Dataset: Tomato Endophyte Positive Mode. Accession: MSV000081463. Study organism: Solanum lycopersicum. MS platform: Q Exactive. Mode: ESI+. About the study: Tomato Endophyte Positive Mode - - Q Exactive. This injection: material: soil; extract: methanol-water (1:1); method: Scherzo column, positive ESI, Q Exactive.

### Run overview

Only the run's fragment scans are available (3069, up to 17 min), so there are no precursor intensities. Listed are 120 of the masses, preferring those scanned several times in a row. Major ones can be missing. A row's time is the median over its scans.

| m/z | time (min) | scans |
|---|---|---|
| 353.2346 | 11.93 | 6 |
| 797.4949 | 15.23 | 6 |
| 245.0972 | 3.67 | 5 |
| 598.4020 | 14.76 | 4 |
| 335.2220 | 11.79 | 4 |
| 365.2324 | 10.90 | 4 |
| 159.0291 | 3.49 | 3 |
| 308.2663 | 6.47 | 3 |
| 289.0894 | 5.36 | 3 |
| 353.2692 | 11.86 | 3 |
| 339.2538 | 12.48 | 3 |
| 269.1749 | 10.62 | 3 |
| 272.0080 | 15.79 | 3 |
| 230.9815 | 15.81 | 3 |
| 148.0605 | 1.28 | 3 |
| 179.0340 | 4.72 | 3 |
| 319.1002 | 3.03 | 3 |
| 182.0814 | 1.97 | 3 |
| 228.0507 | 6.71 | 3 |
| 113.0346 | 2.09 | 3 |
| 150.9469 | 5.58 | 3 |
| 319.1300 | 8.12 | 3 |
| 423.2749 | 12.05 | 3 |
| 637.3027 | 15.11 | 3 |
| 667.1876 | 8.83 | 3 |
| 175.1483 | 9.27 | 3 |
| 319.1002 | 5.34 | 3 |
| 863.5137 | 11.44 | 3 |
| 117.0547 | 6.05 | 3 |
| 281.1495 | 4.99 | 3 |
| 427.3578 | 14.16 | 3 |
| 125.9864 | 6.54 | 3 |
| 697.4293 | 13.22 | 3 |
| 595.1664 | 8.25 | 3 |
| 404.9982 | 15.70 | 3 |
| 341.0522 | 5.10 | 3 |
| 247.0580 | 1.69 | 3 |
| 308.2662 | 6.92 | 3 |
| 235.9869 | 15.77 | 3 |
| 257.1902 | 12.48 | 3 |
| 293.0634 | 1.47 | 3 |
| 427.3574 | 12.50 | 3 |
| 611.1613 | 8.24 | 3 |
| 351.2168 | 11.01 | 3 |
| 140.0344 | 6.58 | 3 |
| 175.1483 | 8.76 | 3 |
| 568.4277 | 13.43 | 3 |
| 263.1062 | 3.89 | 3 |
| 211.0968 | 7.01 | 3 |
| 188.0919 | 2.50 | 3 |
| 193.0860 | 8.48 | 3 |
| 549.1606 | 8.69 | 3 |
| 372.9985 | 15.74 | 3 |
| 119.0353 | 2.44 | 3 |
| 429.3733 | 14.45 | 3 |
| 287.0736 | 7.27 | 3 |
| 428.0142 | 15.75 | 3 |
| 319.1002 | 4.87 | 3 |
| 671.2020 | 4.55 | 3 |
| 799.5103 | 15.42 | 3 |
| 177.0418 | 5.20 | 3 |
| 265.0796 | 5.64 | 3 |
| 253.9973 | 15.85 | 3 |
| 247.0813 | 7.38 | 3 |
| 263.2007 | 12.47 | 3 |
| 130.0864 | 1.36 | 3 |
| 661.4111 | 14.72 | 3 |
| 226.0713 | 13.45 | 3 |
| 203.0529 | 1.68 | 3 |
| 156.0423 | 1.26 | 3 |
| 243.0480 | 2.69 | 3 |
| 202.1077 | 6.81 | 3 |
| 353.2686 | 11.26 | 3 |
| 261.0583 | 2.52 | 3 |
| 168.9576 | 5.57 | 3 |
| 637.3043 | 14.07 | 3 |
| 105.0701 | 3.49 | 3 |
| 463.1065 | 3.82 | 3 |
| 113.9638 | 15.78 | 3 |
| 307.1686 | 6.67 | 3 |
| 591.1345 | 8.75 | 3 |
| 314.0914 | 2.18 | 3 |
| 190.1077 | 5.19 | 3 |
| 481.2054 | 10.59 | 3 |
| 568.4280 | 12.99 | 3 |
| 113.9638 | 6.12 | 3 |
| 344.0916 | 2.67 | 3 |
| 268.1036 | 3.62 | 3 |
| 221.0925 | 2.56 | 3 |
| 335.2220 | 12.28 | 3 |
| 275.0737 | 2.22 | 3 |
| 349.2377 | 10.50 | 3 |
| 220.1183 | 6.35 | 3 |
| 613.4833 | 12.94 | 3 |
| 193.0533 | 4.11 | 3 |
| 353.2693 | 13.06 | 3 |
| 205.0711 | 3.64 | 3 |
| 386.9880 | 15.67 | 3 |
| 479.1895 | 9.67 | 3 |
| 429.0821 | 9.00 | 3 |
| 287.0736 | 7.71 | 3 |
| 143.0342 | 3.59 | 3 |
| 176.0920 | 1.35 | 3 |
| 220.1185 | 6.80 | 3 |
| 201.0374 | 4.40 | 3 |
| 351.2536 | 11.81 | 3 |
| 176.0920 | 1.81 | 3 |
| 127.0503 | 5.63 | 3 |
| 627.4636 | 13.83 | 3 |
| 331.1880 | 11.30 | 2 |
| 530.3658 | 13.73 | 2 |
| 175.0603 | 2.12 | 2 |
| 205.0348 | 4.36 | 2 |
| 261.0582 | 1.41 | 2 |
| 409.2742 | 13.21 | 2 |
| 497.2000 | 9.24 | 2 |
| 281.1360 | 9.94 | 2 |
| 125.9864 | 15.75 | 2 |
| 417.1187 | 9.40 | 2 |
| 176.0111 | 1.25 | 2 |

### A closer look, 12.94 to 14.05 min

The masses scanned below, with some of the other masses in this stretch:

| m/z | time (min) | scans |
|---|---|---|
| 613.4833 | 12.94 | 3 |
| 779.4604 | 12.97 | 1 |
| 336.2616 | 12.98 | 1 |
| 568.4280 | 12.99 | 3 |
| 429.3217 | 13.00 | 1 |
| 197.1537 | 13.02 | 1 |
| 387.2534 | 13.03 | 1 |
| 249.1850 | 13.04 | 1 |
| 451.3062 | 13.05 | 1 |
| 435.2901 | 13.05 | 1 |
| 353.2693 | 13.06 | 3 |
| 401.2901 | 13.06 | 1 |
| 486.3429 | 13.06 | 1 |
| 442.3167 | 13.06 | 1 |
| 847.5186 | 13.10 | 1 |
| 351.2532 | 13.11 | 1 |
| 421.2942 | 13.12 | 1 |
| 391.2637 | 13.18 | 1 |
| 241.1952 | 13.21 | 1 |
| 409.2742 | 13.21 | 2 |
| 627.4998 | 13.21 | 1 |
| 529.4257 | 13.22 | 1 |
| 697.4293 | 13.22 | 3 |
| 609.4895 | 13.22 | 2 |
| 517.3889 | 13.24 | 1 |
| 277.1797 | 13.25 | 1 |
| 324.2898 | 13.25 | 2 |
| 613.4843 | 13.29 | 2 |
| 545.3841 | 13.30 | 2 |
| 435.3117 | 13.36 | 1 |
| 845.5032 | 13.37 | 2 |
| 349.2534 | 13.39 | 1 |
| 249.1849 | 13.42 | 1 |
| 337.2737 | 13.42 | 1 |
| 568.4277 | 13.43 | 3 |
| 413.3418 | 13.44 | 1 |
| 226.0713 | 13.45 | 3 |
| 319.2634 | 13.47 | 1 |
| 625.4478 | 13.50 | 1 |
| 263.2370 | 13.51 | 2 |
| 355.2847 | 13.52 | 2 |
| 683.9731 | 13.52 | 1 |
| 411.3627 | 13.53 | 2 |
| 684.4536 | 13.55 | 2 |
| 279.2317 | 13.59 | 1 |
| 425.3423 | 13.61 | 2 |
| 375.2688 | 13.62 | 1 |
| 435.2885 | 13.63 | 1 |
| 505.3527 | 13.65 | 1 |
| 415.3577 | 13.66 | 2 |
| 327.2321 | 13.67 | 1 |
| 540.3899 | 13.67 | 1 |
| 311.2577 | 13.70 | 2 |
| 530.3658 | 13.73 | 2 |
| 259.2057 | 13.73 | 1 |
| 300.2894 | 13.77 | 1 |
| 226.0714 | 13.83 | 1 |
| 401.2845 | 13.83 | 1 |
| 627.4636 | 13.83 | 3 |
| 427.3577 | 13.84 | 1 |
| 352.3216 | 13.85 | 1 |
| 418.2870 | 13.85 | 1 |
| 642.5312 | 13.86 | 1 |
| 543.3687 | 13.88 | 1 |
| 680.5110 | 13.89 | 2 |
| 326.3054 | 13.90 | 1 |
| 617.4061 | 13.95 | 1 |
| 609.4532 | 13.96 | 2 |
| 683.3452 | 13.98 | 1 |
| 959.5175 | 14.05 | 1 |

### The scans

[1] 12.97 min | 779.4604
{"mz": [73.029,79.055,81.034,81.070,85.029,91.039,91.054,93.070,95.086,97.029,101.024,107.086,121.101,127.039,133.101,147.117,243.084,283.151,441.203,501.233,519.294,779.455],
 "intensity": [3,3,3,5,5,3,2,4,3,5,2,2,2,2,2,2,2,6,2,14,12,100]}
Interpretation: C40H68NaO13+; most likely C40H68O13 as [M+Na]+. No structure assigned. Estimated probability 0.79.

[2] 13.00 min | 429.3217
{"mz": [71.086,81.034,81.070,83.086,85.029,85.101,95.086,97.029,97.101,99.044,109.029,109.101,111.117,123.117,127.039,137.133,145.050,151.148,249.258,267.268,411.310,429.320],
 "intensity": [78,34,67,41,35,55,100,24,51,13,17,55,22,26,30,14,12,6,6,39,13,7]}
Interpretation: Ion formula C24H45O6+; adduct and structure open. Estimated probability 0.97.

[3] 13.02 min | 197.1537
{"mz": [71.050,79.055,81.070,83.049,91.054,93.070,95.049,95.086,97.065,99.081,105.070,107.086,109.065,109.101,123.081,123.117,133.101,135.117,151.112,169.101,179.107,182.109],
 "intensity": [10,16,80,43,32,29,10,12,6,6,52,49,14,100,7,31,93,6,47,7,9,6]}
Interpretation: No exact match. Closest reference: 3-hydroxy-4-decenoic acid, CCCCCC=CC(O)CC(=O)O ([M+H-H2O]+ 169.1223), shifted by +28.0313 (+C2H4). That gives C12H21O2+. Probably C2H4 more (chain two carbons longer, or two methyls); the site is not known. The formula is firmer than the structure.

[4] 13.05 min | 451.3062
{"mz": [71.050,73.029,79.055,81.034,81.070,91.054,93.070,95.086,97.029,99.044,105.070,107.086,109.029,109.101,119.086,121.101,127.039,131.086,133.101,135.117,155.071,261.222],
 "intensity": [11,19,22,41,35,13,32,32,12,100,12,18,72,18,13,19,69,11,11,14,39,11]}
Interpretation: Tentative composition C26H43O6+. Estimated probability 0.79.

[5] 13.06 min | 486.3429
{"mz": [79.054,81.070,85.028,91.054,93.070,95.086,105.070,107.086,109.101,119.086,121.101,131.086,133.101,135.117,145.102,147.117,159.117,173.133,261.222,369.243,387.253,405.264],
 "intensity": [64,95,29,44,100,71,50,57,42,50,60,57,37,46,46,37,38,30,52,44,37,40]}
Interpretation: C26H48NO7+; most likely C26H44O7 as [M+NH4]+. No structure assigned. Estimated probability 0.93.
Possible structures for C26H44O7 [M+NH4]+ (probability): CCC=CCC=CCC=CCCCCCCCC(=O)OCC1OC(OCC)C(O)C(O)C1O (0.48); not listed (0.52)

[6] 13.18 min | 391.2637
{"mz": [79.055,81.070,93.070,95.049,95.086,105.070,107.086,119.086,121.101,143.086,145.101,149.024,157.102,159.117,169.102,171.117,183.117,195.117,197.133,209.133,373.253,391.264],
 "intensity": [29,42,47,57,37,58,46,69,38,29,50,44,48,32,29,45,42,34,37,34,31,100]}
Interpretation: Peaks explained: 157.102 C12H13+, 145.101 C11H13+, 119.086 C9H11+, 105.070 C8H9+, 95.049 C6H7O+, 93.070 C7H9+. Tentative composition C27H35O2+. Estimated probability 0.81.

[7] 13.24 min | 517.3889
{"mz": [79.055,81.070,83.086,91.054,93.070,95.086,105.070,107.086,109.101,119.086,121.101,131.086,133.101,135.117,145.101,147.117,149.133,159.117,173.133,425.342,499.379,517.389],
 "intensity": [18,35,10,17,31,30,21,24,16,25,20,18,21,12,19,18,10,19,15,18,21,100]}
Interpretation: Ion formula C32H53O5+; adduct and structure open. Estimated probability 0.98.

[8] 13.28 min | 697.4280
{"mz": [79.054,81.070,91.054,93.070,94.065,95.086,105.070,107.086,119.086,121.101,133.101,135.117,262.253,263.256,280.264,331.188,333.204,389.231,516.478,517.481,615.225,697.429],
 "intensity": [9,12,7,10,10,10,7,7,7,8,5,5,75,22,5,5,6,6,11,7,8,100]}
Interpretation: C34H63BrFN8O+ fits the precursor's mass; [M+H]+ of C34H62BrFN8O. Structure not assigned.

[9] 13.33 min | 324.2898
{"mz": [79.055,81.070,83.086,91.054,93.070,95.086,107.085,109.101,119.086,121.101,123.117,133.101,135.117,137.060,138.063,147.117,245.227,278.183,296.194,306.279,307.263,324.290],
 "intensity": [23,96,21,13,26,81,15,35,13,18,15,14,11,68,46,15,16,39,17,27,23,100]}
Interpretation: C20H38NO2+; most likely C20H37NO2 as [M+H]+. No structure assigned. Estimated probability 0.75.

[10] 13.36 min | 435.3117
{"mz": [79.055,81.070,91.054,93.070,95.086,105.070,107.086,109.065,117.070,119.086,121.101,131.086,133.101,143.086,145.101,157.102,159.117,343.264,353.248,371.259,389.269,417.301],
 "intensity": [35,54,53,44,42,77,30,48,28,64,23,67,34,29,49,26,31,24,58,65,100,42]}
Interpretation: Fragment formulas: 389.269 C24H37O4+, 371.259 C24H35O3+, 131.086 C10H11+, 105.070 C8H9+. Ion formula C26H43O5+; adduct and structure open. Estimated probability 0.93.

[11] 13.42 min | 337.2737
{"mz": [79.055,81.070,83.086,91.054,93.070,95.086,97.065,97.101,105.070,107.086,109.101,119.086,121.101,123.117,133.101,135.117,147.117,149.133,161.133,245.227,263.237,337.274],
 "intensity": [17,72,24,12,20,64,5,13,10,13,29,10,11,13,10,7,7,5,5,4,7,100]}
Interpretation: Fragment formulas: 95.086 C7H11+, 81.070 C6H9+. Tentatively the lipid MG 18:2 (C21H38O4, [M+H-H2O]+). Estimated probability 0.58.

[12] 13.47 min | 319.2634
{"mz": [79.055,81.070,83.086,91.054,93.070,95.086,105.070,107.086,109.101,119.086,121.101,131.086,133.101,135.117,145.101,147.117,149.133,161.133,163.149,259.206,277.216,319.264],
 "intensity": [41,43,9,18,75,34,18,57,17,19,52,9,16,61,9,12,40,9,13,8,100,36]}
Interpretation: Elutes with scan 11, and together they fit one molecule, C21H38O4, as [M+H-H2O]+ there and [M+H-2H2O]+ here. So this ion is probably C21H35O2+.

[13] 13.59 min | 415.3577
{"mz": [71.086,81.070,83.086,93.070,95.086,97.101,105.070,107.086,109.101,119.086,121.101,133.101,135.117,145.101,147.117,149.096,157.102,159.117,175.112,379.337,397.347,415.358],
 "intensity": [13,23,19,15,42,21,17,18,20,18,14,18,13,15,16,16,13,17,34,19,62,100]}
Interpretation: Fragments: 397.347 C28H45O+, 95.086 C7H11+. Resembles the [M+H-H2O]+ spectrum of cholestan-6-oxo-3,5-diol (LMST01010126) (CC(C)CCCC(C)C1CCC2C3CC(=O)C4(O)CC(O)CCC4(C)C3CCC12C, m/z 401.3414); the precursor differs by +CH2. That gives C28H47O2+. Reads as one more CH2 (methylated form or homolog). Treat the relationship as a lead only.

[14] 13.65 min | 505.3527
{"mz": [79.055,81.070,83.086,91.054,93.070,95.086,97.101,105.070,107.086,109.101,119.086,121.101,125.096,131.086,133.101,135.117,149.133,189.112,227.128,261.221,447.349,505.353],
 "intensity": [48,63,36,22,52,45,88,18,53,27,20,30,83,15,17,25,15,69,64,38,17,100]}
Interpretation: Ion formula C30H49O6+; adduct and structure open. Estimated probability 0.99.

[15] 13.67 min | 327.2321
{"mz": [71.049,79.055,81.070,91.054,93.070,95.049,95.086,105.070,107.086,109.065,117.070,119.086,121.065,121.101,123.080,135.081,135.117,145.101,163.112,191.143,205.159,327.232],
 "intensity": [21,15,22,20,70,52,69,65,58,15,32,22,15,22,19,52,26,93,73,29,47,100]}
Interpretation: C22H31O2+; most likely C22H30O2 as [M+H]+. No structure assigned. Estimated probability 0.76.

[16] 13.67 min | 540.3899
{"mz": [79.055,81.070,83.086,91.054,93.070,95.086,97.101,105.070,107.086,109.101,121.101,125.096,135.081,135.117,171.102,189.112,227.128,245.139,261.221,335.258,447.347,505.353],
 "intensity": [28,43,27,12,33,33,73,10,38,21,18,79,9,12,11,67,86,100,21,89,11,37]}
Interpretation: Mass differences fit H2O + NH3 to 505.353. Tentative composition C30H54NO7+.

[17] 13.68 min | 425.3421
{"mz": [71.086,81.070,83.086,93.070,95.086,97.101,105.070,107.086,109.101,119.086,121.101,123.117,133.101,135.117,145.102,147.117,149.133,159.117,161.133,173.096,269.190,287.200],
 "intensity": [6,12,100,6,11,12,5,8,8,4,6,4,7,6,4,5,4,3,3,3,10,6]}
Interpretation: Assigned product ions: 269.190 C19H25O+, 107.086 C8H11+, 97.101 C7H13+, 95.086 C7H11+, 83.086 C6H11+, 81.070 C6H9+. C29H45O2+; most likely C29H44O2 as [M+H]+. No structure assigned. Estimated probability 0.86.
Possible structures for C29H44O2 [M+H]+ (probability): stigmasta-4,22-diene-3,6-dione, CCC(C=CC(C)C1CCC2C3CC(=O)C4=CC(=O)CCC4(C)C3CCC12C)C(C)C (0.43); CCC(C=CC(C)C1CCC2C3CC=C4CC(=O)CCC4(C)C3C(=O)CC12C)C(C)C (0.06); not listed (0.51)

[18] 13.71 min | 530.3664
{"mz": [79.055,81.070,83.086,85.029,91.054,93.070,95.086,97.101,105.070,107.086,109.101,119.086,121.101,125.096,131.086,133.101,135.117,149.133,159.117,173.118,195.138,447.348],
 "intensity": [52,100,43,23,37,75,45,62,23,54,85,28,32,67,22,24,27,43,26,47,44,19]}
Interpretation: Tentative composition C28H52NO8+. Estimated probability 0.51.

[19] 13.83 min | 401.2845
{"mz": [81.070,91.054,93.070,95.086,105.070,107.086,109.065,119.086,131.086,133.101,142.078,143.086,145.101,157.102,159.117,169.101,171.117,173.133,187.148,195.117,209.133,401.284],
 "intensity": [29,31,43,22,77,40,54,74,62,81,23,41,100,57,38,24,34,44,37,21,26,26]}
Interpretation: Tentative formulas, best first: C29H37O+, score 0.86. If C29H37O+: fragments: 145.101 C11H13+, 133.101 C10H13+, 105.070 C8H9+.

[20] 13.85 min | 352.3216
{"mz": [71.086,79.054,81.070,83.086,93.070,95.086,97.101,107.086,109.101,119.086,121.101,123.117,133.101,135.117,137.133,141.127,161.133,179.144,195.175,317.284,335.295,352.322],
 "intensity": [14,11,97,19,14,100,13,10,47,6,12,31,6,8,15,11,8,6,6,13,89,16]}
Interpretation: Mass differences fit NH3 to 335.295, H2O + NH3 to 317.284. Assigned product ions: 95.086 C7H11+, 81.070 C6H9+. Tentatively the lipid FA 22:3 (C22H38O2, [M+NH4]+). Estimated probability 0.55.

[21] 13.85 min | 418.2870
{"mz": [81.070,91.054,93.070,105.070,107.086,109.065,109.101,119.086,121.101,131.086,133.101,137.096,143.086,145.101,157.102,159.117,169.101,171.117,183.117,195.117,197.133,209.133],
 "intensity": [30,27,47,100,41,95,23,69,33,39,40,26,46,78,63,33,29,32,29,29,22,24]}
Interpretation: Low-mass fragments fit 157.102 C12H13+, 145.101 C11H13+, 119.086 C9H11+, 109.065 C7H9O+, 105.070 C8H9+. Tentative formulas, best first: C26H41ClNO+, score 0.18.

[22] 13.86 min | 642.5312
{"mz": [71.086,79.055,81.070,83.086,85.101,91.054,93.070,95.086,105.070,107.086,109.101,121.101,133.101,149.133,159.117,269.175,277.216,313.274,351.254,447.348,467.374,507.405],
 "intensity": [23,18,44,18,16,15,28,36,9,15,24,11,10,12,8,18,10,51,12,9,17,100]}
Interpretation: Peaks explained: 313.274 C19H37O3+, 109.101 C8H13+, 95.086 C7H11+, 93.070 C7H9+, 81.070 C6H9+, 71.086 C5H11+. Tentative composition C37H72NO7+. Estimated probability 0.51.

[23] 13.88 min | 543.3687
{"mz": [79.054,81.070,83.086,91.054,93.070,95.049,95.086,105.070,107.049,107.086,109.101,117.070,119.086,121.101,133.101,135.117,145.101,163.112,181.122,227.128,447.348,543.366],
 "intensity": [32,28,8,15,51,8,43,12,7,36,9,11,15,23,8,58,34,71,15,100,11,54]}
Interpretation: Ion formula C33H51O6+; adduct and structure open. Estimated probability 0.94.

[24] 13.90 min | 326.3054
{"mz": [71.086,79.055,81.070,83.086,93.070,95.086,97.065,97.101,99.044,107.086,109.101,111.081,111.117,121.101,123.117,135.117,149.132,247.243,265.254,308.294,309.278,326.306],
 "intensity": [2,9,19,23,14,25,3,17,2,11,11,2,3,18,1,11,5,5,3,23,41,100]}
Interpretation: Mass differences fit NH3 to 309.278, H2O to 308.294. Tentatively the lipid NAE 18:1 (C20H39NO2, [M+H]+). Estimated probability 0.53.

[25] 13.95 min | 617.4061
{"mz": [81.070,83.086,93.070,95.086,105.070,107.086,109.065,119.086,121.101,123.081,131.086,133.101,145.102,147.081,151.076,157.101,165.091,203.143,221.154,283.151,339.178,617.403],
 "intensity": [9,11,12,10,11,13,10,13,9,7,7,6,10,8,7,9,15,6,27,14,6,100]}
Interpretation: Low-mass fragments fit 119.086 C9H11+, 107.086 C8H11+, 105.070 C8H9+, 93.070 C7H9+, 83.086 C6H11+.

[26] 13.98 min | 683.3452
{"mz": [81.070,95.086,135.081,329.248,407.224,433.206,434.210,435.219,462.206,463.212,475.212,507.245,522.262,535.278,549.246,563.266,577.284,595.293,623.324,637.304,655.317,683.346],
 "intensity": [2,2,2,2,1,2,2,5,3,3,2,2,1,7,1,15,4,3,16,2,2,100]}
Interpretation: Mass differences fit C2H6O to 637.304, C2H4O2 to 623.324. Low-mass fragments fit 135.081 C9H11O+, 95.086 C7H11+, 81.070 C6H9+.

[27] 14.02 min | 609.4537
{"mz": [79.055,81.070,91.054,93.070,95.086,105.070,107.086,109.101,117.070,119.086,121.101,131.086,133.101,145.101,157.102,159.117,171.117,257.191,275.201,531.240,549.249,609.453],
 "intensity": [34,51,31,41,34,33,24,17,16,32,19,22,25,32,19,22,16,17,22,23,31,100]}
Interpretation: Tentative composition C39H61O5+.

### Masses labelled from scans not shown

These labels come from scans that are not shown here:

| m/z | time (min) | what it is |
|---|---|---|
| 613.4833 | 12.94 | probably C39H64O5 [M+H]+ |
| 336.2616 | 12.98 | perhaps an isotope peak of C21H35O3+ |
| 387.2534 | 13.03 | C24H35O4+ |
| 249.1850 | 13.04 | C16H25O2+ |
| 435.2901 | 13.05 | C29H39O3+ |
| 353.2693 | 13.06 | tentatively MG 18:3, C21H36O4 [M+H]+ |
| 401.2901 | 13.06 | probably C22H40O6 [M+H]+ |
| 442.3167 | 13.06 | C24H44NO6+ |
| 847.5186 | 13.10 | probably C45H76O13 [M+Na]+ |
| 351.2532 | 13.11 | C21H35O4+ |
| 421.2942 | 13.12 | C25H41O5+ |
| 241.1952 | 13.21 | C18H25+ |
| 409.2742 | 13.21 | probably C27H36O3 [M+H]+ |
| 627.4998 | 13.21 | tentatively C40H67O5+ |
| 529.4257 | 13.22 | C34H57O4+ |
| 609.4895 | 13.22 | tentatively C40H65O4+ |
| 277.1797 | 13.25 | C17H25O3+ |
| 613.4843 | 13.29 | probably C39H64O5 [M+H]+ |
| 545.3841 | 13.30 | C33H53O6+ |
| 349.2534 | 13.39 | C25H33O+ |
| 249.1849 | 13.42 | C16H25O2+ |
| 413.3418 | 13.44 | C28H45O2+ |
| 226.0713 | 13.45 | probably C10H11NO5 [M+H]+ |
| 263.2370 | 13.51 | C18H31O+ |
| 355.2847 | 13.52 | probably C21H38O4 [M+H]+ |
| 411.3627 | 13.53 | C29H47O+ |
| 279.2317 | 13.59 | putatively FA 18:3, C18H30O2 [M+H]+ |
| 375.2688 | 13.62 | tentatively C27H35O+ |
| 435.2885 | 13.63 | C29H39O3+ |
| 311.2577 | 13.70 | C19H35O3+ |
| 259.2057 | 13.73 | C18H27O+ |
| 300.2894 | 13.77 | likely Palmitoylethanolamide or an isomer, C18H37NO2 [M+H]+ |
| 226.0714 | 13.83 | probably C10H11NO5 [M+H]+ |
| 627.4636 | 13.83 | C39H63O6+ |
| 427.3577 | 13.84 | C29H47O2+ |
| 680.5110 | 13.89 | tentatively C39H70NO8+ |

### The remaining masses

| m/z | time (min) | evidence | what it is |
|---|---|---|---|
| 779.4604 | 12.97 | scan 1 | probably C40H68O13 [M+Na]+ |
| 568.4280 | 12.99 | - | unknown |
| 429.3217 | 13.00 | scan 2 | C24H45O6+ |
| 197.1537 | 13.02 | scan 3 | C12H21O2+ |
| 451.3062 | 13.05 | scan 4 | tentatively C26H43O6+ |
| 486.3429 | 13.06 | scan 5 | probably C26H44O7 [M+NH4]+ |
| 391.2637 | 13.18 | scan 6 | tentatively C27H35O2+ |
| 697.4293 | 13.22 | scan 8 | probably C34H62BrFN8O [M+H]+ |
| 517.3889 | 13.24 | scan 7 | C32H53O5+ |
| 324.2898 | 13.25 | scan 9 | probably C20H37NO2 [M+H]+ |
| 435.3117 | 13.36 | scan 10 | C26H43O5+ |
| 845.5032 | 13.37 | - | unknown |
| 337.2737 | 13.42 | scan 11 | tentatively MG 18:2, C21H38O4 [M+H-H2O]+ |
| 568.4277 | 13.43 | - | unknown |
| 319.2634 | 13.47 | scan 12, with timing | probably [M+H-2H2O]+ of the molecule that gives 337.2737 (tentatively MG 18:2) |
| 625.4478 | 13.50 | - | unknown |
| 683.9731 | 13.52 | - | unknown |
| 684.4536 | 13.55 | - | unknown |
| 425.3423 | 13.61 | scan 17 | probably C29H44O2 [M+H]+ |
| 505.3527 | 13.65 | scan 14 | C30H49O6+ |
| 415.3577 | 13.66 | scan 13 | C28H47O2+ |
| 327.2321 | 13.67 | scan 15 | probably C22H30O2 [M+H]+ |
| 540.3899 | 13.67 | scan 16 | tentatively C30H54NO7+ |
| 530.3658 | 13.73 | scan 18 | tentatively C28H52NO8+ |
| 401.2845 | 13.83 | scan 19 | unknown |
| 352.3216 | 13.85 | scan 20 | tentatively FA 22:3, C22H38O2 [M+NH4]+ |
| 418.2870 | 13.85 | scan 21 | unknown |
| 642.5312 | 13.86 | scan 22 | tentatively C37H72NO7+ |
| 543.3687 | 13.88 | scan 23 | C33H51O6+ |
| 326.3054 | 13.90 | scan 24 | tentatively NAE 18:1, C20H39NO2 [M+H]+ |
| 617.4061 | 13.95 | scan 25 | unknown |
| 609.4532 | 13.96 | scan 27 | tentatively C39H61O5+ |
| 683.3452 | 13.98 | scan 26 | unknown |
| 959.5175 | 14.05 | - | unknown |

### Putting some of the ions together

- At 13.42 min, 2 masses probably come from one molecule, tentatively MG 18:2 (C21H38O4): 337.2737 [M+H-H2O]+ and 319.2634 [M+H-2H2O]+.